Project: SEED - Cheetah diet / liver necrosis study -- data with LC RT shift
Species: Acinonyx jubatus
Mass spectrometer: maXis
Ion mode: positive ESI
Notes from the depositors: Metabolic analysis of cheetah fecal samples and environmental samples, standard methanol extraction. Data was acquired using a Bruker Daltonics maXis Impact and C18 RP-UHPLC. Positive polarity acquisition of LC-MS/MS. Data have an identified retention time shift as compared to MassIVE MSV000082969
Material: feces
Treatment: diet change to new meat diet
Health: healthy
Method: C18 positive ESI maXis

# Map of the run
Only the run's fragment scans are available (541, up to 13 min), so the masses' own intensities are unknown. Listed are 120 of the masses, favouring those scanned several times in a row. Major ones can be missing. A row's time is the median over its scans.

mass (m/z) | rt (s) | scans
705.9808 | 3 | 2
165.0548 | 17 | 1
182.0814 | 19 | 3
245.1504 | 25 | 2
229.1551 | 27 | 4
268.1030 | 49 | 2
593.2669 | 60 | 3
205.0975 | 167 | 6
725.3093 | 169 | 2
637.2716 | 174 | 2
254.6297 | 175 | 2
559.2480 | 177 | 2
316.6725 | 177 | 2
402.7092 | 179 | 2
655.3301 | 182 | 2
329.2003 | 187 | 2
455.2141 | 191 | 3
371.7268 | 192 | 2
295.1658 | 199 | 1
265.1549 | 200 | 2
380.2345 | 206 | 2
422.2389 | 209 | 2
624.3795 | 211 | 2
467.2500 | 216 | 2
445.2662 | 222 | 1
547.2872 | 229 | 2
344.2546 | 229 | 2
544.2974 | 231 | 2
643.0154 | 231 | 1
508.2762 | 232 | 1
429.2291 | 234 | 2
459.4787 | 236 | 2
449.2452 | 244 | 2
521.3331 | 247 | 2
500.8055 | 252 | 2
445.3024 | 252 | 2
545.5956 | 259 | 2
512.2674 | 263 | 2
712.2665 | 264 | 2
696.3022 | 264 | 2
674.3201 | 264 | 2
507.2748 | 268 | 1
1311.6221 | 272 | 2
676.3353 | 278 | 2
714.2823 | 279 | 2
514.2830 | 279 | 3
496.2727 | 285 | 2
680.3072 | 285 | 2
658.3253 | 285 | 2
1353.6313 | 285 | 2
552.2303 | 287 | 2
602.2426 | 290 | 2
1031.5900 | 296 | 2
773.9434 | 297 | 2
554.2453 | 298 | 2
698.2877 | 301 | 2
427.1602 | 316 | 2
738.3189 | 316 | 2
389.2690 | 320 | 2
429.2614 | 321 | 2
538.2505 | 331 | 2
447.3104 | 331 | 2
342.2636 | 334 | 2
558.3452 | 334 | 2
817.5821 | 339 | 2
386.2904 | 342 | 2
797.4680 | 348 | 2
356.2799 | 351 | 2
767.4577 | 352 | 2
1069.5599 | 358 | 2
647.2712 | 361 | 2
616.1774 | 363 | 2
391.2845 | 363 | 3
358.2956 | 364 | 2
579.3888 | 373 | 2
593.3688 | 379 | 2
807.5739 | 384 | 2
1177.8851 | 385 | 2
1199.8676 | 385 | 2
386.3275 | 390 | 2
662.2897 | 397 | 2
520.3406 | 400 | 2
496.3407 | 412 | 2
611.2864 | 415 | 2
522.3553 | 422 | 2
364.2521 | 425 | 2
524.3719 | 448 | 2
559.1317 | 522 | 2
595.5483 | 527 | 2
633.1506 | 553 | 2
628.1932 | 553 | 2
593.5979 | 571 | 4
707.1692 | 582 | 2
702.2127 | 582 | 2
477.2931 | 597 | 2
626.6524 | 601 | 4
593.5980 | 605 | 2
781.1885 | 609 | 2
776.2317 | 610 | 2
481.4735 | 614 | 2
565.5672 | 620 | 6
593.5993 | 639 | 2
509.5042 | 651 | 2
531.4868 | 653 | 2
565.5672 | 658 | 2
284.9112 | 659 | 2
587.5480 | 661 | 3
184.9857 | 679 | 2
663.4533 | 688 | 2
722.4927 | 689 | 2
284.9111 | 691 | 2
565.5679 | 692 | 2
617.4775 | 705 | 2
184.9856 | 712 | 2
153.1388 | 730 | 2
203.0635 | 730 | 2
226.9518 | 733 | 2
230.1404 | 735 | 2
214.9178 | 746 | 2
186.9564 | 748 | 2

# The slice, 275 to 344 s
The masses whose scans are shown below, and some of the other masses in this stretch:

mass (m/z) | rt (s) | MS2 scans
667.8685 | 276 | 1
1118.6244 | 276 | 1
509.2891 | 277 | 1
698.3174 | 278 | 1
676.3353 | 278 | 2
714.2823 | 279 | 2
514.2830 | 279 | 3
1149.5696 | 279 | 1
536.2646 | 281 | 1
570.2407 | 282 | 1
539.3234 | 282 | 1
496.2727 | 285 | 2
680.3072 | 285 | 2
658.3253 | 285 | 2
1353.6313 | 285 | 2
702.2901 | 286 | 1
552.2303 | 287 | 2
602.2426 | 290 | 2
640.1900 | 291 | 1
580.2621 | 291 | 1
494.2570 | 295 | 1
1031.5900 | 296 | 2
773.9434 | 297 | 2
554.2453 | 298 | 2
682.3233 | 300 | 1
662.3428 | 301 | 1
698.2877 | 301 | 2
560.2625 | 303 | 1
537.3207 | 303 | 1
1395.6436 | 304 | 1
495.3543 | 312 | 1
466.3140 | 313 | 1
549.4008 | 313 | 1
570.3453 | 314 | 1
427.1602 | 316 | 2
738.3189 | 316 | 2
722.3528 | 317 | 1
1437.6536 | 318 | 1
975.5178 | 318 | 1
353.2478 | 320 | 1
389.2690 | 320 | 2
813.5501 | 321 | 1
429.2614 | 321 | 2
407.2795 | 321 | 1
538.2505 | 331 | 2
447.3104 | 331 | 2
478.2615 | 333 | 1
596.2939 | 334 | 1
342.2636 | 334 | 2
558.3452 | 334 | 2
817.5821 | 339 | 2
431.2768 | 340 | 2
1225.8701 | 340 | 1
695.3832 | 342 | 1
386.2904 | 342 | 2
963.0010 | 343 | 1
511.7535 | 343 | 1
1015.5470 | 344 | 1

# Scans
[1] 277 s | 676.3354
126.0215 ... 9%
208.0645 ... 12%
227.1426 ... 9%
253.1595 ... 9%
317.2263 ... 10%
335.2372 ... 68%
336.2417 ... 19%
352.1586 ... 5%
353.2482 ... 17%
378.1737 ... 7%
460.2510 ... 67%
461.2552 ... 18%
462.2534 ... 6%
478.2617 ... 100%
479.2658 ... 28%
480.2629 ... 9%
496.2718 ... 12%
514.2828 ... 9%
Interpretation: Ion C32H54NO12S+, likely [M+H]+ of C32H53NO12S; structure open. Confidence 0.83. Class: Steroids and steroid derivatives.
Peaks: m/z 126.0215 C2H8NO3S+; m/z 208.0645 C7H14NO4S+; m/z 227.1426 C16H19O+; m/z 253.1595 C18H21O+; m/z 317.2263 C24H29+; m/z 335.2372 C24H31O+; m/z 353.2482 C24H33O2+; m/z 478.2617 C26H40NO5S+; m/z 480.2629 C22H42NO8S+; m/z 496.2718 C26H42NO6S+; m/z 514.2828 C26H44NO7S+

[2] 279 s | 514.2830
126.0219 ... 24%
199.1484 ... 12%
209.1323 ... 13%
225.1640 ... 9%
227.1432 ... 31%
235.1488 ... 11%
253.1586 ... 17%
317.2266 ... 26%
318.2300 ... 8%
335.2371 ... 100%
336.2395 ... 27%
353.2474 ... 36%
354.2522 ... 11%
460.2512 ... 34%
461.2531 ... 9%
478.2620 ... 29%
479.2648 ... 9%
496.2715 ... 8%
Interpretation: Likely 7-oxo-taurodeoxycholate, CC(CCC(=O)NCCS(=O)(=O)O)C1CCC2C3C(=O)CC4CC(O)CCC4(C)C3CC(O)C12C (C26H43NO7S, [M+H]+). Confidence 0.70. Class: Steroids and steroid derivatives.
Ranked candidates for C26H43NO7S [M+H]+: 7-oxo-taurodeoxycholate, CC(CCC(=O)NCCS(=O)(=O)O)C1CCC2C3C(=O)CC4CC(O)CCC4(C)C3CC(O)C12C 0.70; other 0.30
Peaks: m/z 126.0219 C2H8NO3S+; m/z 199.1484 C15H19+; m/z 209.1323 C16H17+; m/z 225.1640 C17H21+; m/z 227.1432 C16H19O+; m/z 235.1488 C18H19+; m/z 253.1586 C18H21O+; m/z 317.2266 C24H29+; m/z 335.2371 C24H31O+; m/z 353.2474 C24H33O2+; m/z 460.2512 C26H38NO4S+ (3 H2O lost); m/z 478.2620 C26H40NO5S+ (2 H2O lost); m/z 496.2715 C26H42NO6S+ (H2O lost)

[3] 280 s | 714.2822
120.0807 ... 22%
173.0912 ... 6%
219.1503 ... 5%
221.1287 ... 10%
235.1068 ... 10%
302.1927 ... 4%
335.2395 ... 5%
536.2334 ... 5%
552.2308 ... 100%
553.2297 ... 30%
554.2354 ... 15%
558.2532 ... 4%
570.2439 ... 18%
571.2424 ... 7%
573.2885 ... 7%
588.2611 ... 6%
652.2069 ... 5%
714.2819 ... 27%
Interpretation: Mass differences fit C6H10O5 to 552.2308. Fragments with one fitting formula: 173.0912 C7H13N2O3+, 120.0807 C8H10N+. Often a marker: 120.0807 (phenylalanine immonium); isomers are possible.

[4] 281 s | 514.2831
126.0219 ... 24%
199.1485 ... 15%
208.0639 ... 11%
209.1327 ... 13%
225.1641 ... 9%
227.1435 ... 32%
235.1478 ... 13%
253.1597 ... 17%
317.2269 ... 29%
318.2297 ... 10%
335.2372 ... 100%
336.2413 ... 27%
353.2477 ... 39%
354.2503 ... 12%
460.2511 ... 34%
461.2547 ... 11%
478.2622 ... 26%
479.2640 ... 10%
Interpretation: Likely 7-oxo-taurodeoxycholate, CC(CCC(=O)NCCS(=O)(=O)O)C1CCC2C3C(=O)CC4CC(O)CCC4(C)C3CC(O)C12C (C26H43NO7S, [M+H]+). Confidence 0.70. Class: Steroids and steroid derivatives.
Ranked candidates for C26H43NO7S [M+H]+: 7-oxo-taurodeoxycholate, CC(CCC(=O)NCCS(=O)(=O)O)C1CCC2C3C(=O)CC4CC(O)CCC4(C)C3CC(O)C12C 0.70; other 0.30
Peaks: m/z 126.0219 C2H8NO3S+; m/z 199.1485 C15H19+; m/z 208.0639 C7H14NO4S+ (piece *C(C)CCC(=O)NCCS(=O)(=O)O); m/z 209.1327 C16H17+; m/z 225.1641 C17H21+; m/z 227.1435 C16H19O+; m/z 235.1478 C18H19+; m/z 253.1597 C18H21O+; m/z 317.2269 C24H29+; m/z 335.2372 C24H31O+; m/z 353.2477 C24H33O2+; m/z 460.2511 C26H38NO4S+ (3 H2O lost); m/z 478.2622 C26H40NO5S+ (2 H2O lost)

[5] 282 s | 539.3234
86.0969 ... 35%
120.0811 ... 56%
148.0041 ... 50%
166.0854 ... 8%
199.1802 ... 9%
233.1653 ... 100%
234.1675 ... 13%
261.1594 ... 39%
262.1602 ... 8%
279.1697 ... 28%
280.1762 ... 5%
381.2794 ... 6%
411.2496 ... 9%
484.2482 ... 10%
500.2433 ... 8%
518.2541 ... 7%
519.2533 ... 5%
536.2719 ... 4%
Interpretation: Ion C30H43N4O5+, likely [M+H]+ of C30H42N4O5; structure open. Confidence 0.95.
Peaks: m/z 86.0969 C5H12N+; m/z 120.0811 C8H10N+; m/z 166.0854 C9H12NO2+; m/z 199.1802 C11H23N2O+; m/z 233.1653 C14H21N2O+; m/z 261.1594 C15H21N2O2+; m/z 279.1697 C15H23N2O3+; m/z 381.2794 C26H37O2+

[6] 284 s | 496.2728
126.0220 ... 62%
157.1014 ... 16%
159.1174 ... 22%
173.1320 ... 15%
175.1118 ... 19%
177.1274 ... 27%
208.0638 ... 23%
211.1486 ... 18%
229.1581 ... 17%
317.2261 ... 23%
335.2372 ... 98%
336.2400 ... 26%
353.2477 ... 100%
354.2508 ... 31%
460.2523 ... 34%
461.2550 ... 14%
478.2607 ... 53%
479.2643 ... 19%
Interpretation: Ion C26H42NO6S+, likely [M+H]+ of C26H41NO6S; structure open. Confidence 0.77. Class: Steroids and steroid derivatives.
Ranked candidates for C26H41NO6S [M+H]+: CC(CCC(=O)NCCS(=O)(=O)O)C1CCC2C3CCC4CC(=O)CCC4(C)C3=CC(O)C12C (in silico) 0.12; CC(CCC(=O)NCCS(=O)(=O)O)C1CCC2C3CC(O)C4=CC(=O)CCC4(C)C3CCC12C (in silico) 0.04; other 0.84
Peaks: m/z 126.0220 C2H8NO3S+; m/z 157.1014 C12H13+; m/z 159.1174 C12H15+; m/z 173.1320 C13H17+; m/z 175.1118 C12H15O+; m/z 177.1274 C12H17O+; m/z 208.0638 C7H14NO4S+; m/z 211.1486 C16H19+; m/z 229.1581 C16H21O+; m/z 317.2261 C24H29+; m/z 335.2372 C24H31O+; m/z 353.2477 C24H33O2+; m/z 460.2523 C26H38NO4S+ (2 H2O lost); m/z 478.2607 C26H40NO5S+ (H2O lost)

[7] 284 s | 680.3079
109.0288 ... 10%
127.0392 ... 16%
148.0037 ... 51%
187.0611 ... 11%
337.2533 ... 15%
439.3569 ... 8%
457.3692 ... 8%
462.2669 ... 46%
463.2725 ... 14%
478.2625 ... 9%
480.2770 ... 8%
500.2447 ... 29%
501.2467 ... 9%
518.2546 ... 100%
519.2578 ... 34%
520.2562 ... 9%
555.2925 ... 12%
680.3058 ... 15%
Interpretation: Ion formula probably C32H51NNaO11S+. Confidence 0.69.
Peaks: m/z 109.0288 C6H5O2+; m/z 127.0392 C6H7O3+; m/z 187.0611 C8H11O5+; m/z 457.3692 C30H49O3+; m/z 500.2447 C26H39NNaO5S+; m/z 518.2546 C26H41NNaO6S+; m/z 555.2925 C30H44NaO8+; m/z 680.3058 C32H51NNaO11S+ precursor

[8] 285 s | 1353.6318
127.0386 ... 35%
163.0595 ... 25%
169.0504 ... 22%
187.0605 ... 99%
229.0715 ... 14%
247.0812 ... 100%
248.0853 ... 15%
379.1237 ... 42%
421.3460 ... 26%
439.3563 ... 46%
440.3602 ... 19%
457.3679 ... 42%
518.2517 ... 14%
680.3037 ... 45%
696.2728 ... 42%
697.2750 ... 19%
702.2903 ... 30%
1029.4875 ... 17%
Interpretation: Ion C63H101O31+, likely [M+H]+ of C63H100O31; structure open. Confidence 0.85.
Ranked candidates for C63H100O31 [M+H]+: CC(=O)OCC1OC(OC2C(O)COC(OC3C(O)C(C)(C)CC4C5=CCC6C7(C)CCC(OC8OC(C(=O)O)C(O)C(O)C8OC8OC(CO)C(O)C(O)C8OC8OC(CO)C(O)C(O)C8O)C(C)(CO)C7CCC6(C)C5(C)CCC43C)C2O)C(O)C(O)C1OC(C)=O (in silico) 0.07; CC(=O)OCC1OC(OC2C(O)COC(OC3C(O)C(C)(C)CC4C5=CCC6C7(C)CCC(OC8OC(C(=O)O)C(O)C(O)C8OC8OC(CO)C(O)C(O)C8OC8OC(CO)C(O)C(O)C8O)C(C)(CO)C7CCC6(C)C5(C)CCC43C)C2O)C(O)C(OC(C)=O)C1O (in silico) 0.05; other 0.88
Peaks: m/z 127.0386 C6H7O3+; m/z 163.0595 C6H11O5+; m/z 169.0504 C8H9O4+; m/z 187.0605 C8H11O5+; m/z 229.0715 C10H13O6+; m/z 247.0812 C10H15O7+; m/z 379.1237 C15H23O11+; m/z 421.3460 C30H45O+; m/z 439.3563 C30H47O2+; m/z 457.3679 C30H49O3+; m/z 518.2517 C28H38O9+•; m/z 1029.4875 C50H77O22+

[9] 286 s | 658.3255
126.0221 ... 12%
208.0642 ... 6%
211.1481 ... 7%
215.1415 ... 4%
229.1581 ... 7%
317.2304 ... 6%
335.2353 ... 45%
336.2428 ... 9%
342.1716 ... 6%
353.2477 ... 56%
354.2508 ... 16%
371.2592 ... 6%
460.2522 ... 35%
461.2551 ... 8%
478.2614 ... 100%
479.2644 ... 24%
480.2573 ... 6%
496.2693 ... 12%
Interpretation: Ion C32H52NO11S+, likely [M+H]+ of C32H51NO11S; structure open. Confidence 0.87. Class: Steroids and steroid derivatives.
Ranked candidates for C32H51NO11S [M+H]+: CC(CCC(=O)NCCS(=O)(=O)O)C1CCC2C3C(OC4OC(CO)C(O)C(O)C4O)CC4=CC(=O)CCC4(C)C3CCC12C (in silico) 0.15; other 0.85
Peaks: m/z 126.0221 C2H8NO3S+; m/z 208.0642 C7H14NO4S+; m/z 211.1481 C16H19+; m/z 229.1581 C16H21O+; m/z 317.2304 C21H33S+; m/z 335.2353 C24H31O+; m/z 353.2477 C24H33O2+; m/z 371.2592 C24H35O3+; m/z 478.2614 C26H40NO5S+; m/z 496.2693 C29H38NO6+

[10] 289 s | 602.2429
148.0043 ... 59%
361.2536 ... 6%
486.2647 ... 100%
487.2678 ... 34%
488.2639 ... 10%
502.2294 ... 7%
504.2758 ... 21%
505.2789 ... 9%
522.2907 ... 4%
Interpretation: taurodeoxycholic acid 3-sulfate, CC(CCC(=O)NCCS(=O)(=O)O)C1CCC2C3CCC4CC(OS(=O)(=O)O)CCC4(C)C3CC(O)C12C or a close isomer (C26H45NO9S2, [M+Na]+). Confidence 0.99. Class: Steroids and steroid derivatives.
Ranked candidates for C26H45NO9S2 [M+Na]+: taurodeoxycholic acid 3-sulfate, CC(CCC(=O)NCCS(=O)(=O)O)C1CCC2C3CCC4CC(OS(=O)(=O)O)CCC4(C)C3CC(O)C12C 0.35; Taurochenodeoxycholic acid 3-sulfate, CC(CCC(=O)NCCS(=O)(=O)O)C1CCC2C3C(O)CC4CC(OS(=O)(=O)O)CCC4(C)C3CCC12C 0.08; Taurochenodeoxycholic acid 7-sulfate, CC(CCC(=O)NCCS(=O)(=O)O)C1CCC2C3C(OS(=O)(=O)O)CC4CC(O)CCC4(C)C3CCC12C 0.05; other 0.52
Peaks: m/z 148.0043 C2H7NNaO3S+; m/z 361.2536 C21H38NaOS+; m/z 504.2758 C26H43NNaO5S+ (H2O4S lost)

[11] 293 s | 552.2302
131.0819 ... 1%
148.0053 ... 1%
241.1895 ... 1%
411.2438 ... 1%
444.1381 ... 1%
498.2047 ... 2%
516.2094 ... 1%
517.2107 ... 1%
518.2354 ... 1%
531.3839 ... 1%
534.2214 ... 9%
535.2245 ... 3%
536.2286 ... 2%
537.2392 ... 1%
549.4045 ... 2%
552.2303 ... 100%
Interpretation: Mass differences fit H2O to 534.2214, 2 H2O to 516.2094.

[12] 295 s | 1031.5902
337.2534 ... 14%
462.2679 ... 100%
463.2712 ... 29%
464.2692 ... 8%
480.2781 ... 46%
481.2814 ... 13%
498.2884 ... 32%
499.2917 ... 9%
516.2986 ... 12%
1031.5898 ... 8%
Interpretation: The ion is C52H91N2O14S2+. Confidence 1.00. Class: Steroids and steroid derivatives.
Peaks: m/z 464.2692 C22H42NO7S+; m/z 1031.5898 C52H91N2O14S2+ precursor

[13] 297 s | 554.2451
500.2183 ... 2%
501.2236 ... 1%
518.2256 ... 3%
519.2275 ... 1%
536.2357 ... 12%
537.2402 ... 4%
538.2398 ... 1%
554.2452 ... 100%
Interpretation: Formula only (level 4): ion C27H34FN7O3P+; adduct uncertain.

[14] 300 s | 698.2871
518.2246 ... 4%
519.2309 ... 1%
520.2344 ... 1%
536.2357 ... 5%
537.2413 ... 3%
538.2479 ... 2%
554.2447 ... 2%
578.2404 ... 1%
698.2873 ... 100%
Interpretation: Mass differences fit C6H10O5 to 536.2357, C6H12O6 to 518.2246. Formula candidates: C29H48NO18+ 0.60. Under C29H48NO18+: assigned product ions: 554.2447 C23H40NO14+, 538.2479 C23H40NO13+, 536.2357 C23H38NO13+, 518.2246 C23H36NO12+.

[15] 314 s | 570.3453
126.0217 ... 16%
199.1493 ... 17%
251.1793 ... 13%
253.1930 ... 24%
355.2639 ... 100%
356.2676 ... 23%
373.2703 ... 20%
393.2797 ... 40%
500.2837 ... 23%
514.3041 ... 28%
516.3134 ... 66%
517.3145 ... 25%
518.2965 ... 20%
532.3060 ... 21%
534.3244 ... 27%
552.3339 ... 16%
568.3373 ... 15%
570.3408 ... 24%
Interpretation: Ion formula probably C30H52NO7S+. Confidence 0.77. Class: Steroids and steroid derivatives.
Ranked candidates for C30H51NO7S [M+H]+: CC(CCC(=O)NC1CCCCC1S(=O)(=O)O)C1CCC2C3C(O)CC4CC(O)CCC4(C)C3CC(O)C12C 0.10; CC(CCC(=O)OCCN1CCS(=O)(=O)CC1)C1CCC2C3C(O)CC4CC(O)CCC4(C)C3CC(O)C12C 0.06; CCC1C(O)C2C(CC(O)C3(C)C(C(C)CCC(=O)N4CCC(S(=O)(=O)O)C4)CCC23)C2(C)CCC(O)CC12 0.04; other 0.80
Peaks: m/z 126.0217 C2H8NO3S+; m/z 251.1793 C19H23+; m/z 355.2639 C24H35O2+; m/z 393.2797 C27H37O2+; m/z 500.2837 C29H42NO4S+; m/z 516.3134 C30H46NO4S+ (3 H2O lost); m/z 534.3244 C30H48NO5S+ (2 H2O lost); m/z 552.3339 C30H50NO6S+ (H2O lost)

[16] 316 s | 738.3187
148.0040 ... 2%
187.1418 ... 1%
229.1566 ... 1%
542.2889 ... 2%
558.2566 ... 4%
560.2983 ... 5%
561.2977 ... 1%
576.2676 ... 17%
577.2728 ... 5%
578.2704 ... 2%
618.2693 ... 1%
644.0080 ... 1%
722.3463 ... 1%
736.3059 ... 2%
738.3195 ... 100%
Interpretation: Mass differences fit C6H10O5 to 576.2676, C6H12O6 to 558.2566.

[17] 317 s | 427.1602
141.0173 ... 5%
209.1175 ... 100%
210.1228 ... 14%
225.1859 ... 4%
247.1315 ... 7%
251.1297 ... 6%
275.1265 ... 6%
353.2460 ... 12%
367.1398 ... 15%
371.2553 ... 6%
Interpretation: The ion is C20H27O10+. A better scan would help confirm this. Confidence 0.96.
Peaks: m/z 141.0173 C6H5O4+; m/z 209.1175 C12H17O3+; m/z 247.1315 C15H19O3+; m/z 275.1265 C16H19O4+; m/z 367.1398 C18H23O8+ (C2H4O2 lost)

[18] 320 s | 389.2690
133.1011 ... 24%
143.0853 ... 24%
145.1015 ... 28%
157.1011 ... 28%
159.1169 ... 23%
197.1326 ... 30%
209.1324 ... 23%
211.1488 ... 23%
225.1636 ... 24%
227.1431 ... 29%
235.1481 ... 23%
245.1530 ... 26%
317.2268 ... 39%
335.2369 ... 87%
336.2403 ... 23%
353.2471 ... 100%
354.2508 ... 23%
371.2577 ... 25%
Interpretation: The ion is C24H37O4+. Confidence 1.00. Class: Steroids and steroid derivatives.
Peaks: m/z 133.1011 C10H13+; m/z 143.0853 C11H11+; m/z 145.1015 C11H13+; m/z 157.1011 C12H13+; m/z 159.1169 C12H15+; m/z 197.1326 C15H17+; m/z 209.1324 C16H17+; m/z 211.1488 C16H19+; m/z 225.1636 C17H21+; m/z 227.1431 C16H19O+; m/z 245.1530 C16H21O2+; m/z 317.2268 C24H29+; m/z 335.2369 C24H31O+ (3 H2O lost); m/z 353.2471 C24H33O2+ (2 H2O lost); m/z 371.2577 C24H35O3+ (H2O lost)

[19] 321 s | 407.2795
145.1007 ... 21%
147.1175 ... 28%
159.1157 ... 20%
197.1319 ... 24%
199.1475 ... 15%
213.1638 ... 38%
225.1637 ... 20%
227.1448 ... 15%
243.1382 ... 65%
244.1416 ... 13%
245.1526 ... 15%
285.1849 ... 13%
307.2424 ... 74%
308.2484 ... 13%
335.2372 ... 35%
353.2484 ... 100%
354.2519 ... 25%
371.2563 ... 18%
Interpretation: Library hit: 3-alpha-7-beta-12-keto; C24H38O5; [M+H]+; CC(CCC(=O)O)C1CCC2C3C(O)CC4CC(O)CCC4(C)C3CC(=O)C12C. (Steroids and steroid derivatives).
Peaks: m/z 145.1007 C11H13+; m/z 147.1175 C11H15+; m/z 197.1319 C15H17+; m/z 199.1475 C15H19+; m/z 213.1638 C16H21+; m/z 245.1526 C16H21O2+; m/z 307.2424 C23H31+; m/z 335.2372 C24H31O+; m/z 353.2484 C24H33O2+ (3 H2O lost); m/z 371.2563 C24H35O3+ (2 H2O lost)

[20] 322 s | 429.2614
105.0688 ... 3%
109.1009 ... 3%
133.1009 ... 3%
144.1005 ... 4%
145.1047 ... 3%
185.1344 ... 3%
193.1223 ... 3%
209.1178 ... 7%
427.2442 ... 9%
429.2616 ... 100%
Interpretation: Appears at about the same time as scan 19, and together they fit one molecule, C24H38O5, as [M+H]+ there and [M+Na]+ here. That would make the ion C24H38NaO5+.

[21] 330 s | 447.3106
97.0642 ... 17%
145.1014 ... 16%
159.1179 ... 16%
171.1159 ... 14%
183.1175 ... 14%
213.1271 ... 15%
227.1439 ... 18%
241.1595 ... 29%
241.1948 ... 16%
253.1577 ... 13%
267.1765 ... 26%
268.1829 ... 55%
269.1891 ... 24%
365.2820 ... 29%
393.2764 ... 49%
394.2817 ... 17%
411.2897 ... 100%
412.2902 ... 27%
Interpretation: [M+H]+ of C27H42O5; best candidate, uncertain: 7alpha,12alpha-dihydroxy-3-oxocholest-4-en-27-oic acid, CC(CCCC(C)C1CCC2C3C(O)CC4=CC(=O)CCC4(C)C3CC(O)C12C)C(=O)O. Confidence 0.70. Class: Steroids and steroid derivatives.
Ranked candidates for C27H42O5 [M+H]+: 7alpha,12alpha-dihydroxy-3-oxocholest-4-en-27-oic acid, CC(CCCC(C)C1CCC2C3C(O)CC4=CC(=O)CCC4(C)C3CC(O)C12C)C(=O)O 0.70; CC(CCC(=O)C(C)(C)O)C1CCC2C3C(O)CC4=CC(=O)CCC4(C)C3CC(O)C12C 0.05; other 0.25
Peaks: m/z 97.0642 C6H9O+; m/z 145.1014 C11H13+; m/z 171.1159 C13H15+; m/z 183.1175 C14H15+; m/z 213.1271 C15H17O+; m/z 227.1439 C16H19O+; m/z 241.1595 C17H21O+; m/z 241.1948 C18H25+; m/z 268.1829 C19H24O+•; m/z 365.2820 C26H37O+; m/z 411.2897 C27H39O3+ (2 H2O lost)

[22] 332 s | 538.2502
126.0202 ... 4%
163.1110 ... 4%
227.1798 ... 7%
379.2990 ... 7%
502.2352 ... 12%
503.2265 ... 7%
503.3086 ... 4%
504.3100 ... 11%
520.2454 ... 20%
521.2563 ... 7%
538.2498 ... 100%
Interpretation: Ion formula probably C30H34F2N3O4+. A better scan would help confirm this.

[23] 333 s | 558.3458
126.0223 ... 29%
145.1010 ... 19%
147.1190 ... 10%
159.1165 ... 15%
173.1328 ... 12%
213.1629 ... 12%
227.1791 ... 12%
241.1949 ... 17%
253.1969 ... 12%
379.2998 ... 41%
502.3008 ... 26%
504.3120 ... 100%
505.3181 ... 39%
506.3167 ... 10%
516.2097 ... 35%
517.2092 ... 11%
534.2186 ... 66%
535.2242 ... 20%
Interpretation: Ion C29H52NO7S+, likely [M+H]+ of C29H51NO7S; structure open. Confidence 0.88. Class: Steroids and steroid derivatives.
Ranked candidates for C29H51NO7S [M+H]+: CC(CCCC(C)C1CCC2C3C(O)CC4CC(O)CCC4(C)C3CC(O)C12C)C(=O)NCCS(=O)(=O)O 0.44; other 0.56
Peaks: m/z 126.0223 C2H8NO3S+; m/z 145.1010 C11H13+; m/z 159.1165 C12H15+; m/z 173.1328 C13H17+; m/z 213.1629 C16H21+; m/z 227.1791 C17H23+; m/z 241.1949 C18H25+; m/z 379.2998 C27H39O+

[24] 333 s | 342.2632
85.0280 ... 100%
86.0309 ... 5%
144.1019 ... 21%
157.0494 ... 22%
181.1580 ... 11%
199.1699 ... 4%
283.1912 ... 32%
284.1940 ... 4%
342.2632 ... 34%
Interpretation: Level 3: CAR 12:1 | C19H35NO4 | [M+H]+.
Peaks: m/z 85.0280 C4H5O2+; m/z 144.1019 C7H14NO2+; m/z 157.0494 C7H9O4+; m/z 181.1580 C12H21O+; m/z 199.1699 C12H23O2+; m/z 283.1912 C16H27O4+ (C3H9N lost); m/z 342.2632 C19H36NO4+ precursor

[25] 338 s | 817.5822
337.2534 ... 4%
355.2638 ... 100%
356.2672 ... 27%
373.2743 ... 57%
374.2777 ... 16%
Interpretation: The ion is C48H81O10+. Confidence 1.00. Class: Steroids and steroid derivatives.
Peaks: m/z 337.2534 C24H33O+; m/z 355.2638 C24H35O2+; m/z 373.2743 C24H37O3+

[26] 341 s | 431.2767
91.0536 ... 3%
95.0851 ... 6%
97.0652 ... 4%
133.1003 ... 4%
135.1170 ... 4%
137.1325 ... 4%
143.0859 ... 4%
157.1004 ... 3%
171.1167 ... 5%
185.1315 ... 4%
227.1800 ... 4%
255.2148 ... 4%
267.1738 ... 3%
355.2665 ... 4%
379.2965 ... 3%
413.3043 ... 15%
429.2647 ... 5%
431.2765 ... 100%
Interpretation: Ion formula probably C24H40NaO5+. A better scan would help confirm this. Confidence 0.89.
Peaks: m/z 91.0536 C7H7+; m/z 95.0851 C7H11+; m/z 97.0652 C6H9O+; m/z 133.1003 C10H13+; m/z 135.1170 C10H15+; m/z 137.1325 C10H17+; m/z 143.0859 C11H11+; m/z 157.1004 C12H13+; m/z 171.1167 C13H15+; m/z 185.1315 C14H17+; m/z 227.1800 C17H23+; m/z 431.2765 C24H40NaO5+ precursor

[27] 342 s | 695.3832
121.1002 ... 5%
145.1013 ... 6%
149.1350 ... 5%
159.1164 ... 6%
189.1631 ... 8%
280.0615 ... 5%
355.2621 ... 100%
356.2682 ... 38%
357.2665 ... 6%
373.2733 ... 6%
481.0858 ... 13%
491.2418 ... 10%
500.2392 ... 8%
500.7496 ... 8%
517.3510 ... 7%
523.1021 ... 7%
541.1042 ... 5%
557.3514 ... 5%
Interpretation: Formula C39H47FN8O3 ([M+H]+), rings plus double bonds: 20. No structure assigned.
Peaks: m/z 121.1002 C9H13+; m/z 145.1013 C11H13+; m/z 159.1164 C12H15+; m/z 189.1631 C14H21+; m/z 491.2418 C31H31N4O2+; m/z 517.3510 C32H45N4O2+

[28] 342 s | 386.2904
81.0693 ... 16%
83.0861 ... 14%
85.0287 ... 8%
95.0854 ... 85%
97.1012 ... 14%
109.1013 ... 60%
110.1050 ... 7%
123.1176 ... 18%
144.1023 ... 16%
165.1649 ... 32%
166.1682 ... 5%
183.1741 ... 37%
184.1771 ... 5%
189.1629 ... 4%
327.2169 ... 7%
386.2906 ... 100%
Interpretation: Ion C21H40NO5+, likely [M+H]+ of C21H39NO5; structure open. Confidence 0.85.
Peaks: m/z 81.0693 C6H9+; m/z 83.0861 C6H11+; m/z 85.0287 C4H5O2+; m/z 95.0854 C7H11+; m/z 97.1012 C7H13+; m/z 109.1013 C8H13+; m/z 123.1176 C9H15+; m/z 144.1023 C7H14NO2+; m/z 183.1741 C12H23O+; m/z 189.1629 C14H21+; m/z 327.2169 C18H31O5+ (C3H9N lost); m/z 386.2906 C21H40NO5+ precursor

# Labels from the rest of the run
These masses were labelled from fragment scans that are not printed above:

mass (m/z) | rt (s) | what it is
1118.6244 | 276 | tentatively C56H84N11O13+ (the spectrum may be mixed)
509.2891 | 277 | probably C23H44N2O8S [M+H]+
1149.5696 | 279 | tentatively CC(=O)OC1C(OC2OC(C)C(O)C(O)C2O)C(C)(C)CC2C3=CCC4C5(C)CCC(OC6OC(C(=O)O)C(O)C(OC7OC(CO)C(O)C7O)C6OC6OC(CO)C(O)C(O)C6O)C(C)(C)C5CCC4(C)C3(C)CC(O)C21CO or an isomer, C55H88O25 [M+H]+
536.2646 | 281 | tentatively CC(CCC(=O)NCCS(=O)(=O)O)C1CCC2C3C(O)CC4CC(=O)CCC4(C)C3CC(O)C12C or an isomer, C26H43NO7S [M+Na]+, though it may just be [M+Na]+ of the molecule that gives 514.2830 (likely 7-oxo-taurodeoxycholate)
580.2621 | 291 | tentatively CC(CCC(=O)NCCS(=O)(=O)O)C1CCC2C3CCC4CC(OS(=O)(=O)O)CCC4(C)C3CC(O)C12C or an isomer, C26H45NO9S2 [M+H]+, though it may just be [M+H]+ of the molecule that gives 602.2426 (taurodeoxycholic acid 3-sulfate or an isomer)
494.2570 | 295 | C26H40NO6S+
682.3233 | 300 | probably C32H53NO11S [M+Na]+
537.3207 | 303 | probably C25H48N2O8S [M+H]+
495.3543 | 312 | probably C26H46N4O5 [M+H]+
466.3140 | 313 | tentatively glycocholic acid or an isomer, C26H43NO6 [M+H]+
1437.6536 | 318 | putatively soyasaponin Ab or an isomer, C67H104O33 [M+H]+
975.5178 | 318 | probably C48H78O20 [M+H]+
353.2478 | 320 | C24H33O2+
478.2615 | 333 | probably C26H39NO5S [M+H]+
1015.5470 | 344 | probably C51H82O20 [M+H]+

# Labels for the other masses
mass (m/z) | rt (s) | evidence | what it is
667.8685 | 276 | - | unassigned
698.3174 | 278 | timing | probably [M+Na]+ of the molecule that gives 676.3353 (C32H53NO12S)
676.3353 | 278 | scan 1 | probably C32H53NO12S [M+H]+
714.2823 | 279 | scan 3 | unassigned
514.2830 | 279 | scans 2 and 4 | likely 7-oxo-taurodeoxycholate, C26H43NO7S [M+H]+
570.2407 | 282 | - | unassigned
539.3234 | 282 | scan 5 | probably C30H42N4O5 [M+H]+
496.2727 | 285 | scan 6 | probably C26H41NO6S [M+H]+
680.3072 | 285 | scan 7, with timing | probably [M+Na]+ of the molecule that gives 658.3253 (C32H51NO11S)
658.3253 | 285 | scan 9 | probably C32H51NO11S [M+H]+
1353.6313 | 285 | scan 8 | probably C63H100O31 [M+H]+
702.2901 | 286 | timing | probably [M+2Na-H]+ of the molecule that gives 658.3253 (C32H51NO11S)
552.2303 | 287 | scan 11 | unassigned
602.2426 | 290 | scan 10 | taurodeoxycholic acid 3-sulfate or an isomer, C26H45NO9S2 [M+Na]+
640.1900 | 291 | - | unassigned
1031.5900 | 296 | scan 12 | C52H91N2O14S2+
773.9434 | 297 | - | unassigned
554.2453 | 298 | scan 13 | C27H34FN7O3P+
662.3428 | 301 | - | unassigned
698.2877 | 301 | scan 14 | unassigned
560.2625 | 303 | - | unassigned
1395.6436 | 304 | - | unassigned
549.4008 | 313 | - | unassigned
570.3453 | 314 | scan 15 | tentatively C30H52NO7S+
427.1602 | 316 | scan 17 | probably C20H27O10+
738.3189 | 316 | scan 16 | unassigned
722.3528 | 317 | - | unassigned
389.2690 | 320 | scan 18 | C24H37O4+
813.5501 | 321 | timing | probably [2M+H]+ of the molecule that gives 407.2795 (putatively 3-alpha-7-beta-12-keto)
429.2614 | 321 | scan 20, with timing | probably [M+Na]+ of the molecule that gives 407.2795 (putatively 3-alpha-7-beta-12-keto)
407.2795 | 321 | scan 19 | putatively 3-alpha-7-beta-12-keto, C24H38O5 [M+H]+
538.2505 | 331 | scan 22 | tentatively C30H34F2N3O4+
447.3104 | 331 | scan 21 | tentatively 7alpha,12alpha-dihydroxy-3-oxocholest-4-en-27-oic acid, C27H42O5 [M+H]+
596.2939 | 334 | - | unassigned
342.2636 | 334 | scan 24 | CAR 12:1, C19H35NO4 [M+H]+
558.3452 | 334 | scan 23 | probably C29H51NO7S [M+H]+
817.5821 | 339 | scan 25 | C48H81O10+
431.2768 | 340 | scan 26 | tentatively C24H40NaO5+
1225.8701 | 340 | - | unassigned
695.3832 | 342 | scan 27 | probably C39H47FN8O3 [M+H]+
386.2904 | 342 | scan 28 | probably C21H39NO5 [M+H]+
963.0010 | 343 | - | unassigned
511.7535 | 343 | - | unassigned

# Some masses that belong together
- At 278 s, 2 masses probably come from one molecule, C32H53NO12S: 676.3353 [M+H]+ and 698.3174 [M+Na]+.
- At 285 s, 3 masses probably come from one molecule, C32H51NO11S: 658.3253 [M+H]+, 680.3072 [M+Na]+ and 702.2901 [M+2Na-H]+.
- At 321 s, 3 masses probably come from one molecule, putatively 3-alpha-7-beta-12-keto (C24H38O5): 407.2795 [M+H]+, 429.2614 [M+Na]+ and 813.5501 [2M+H]+.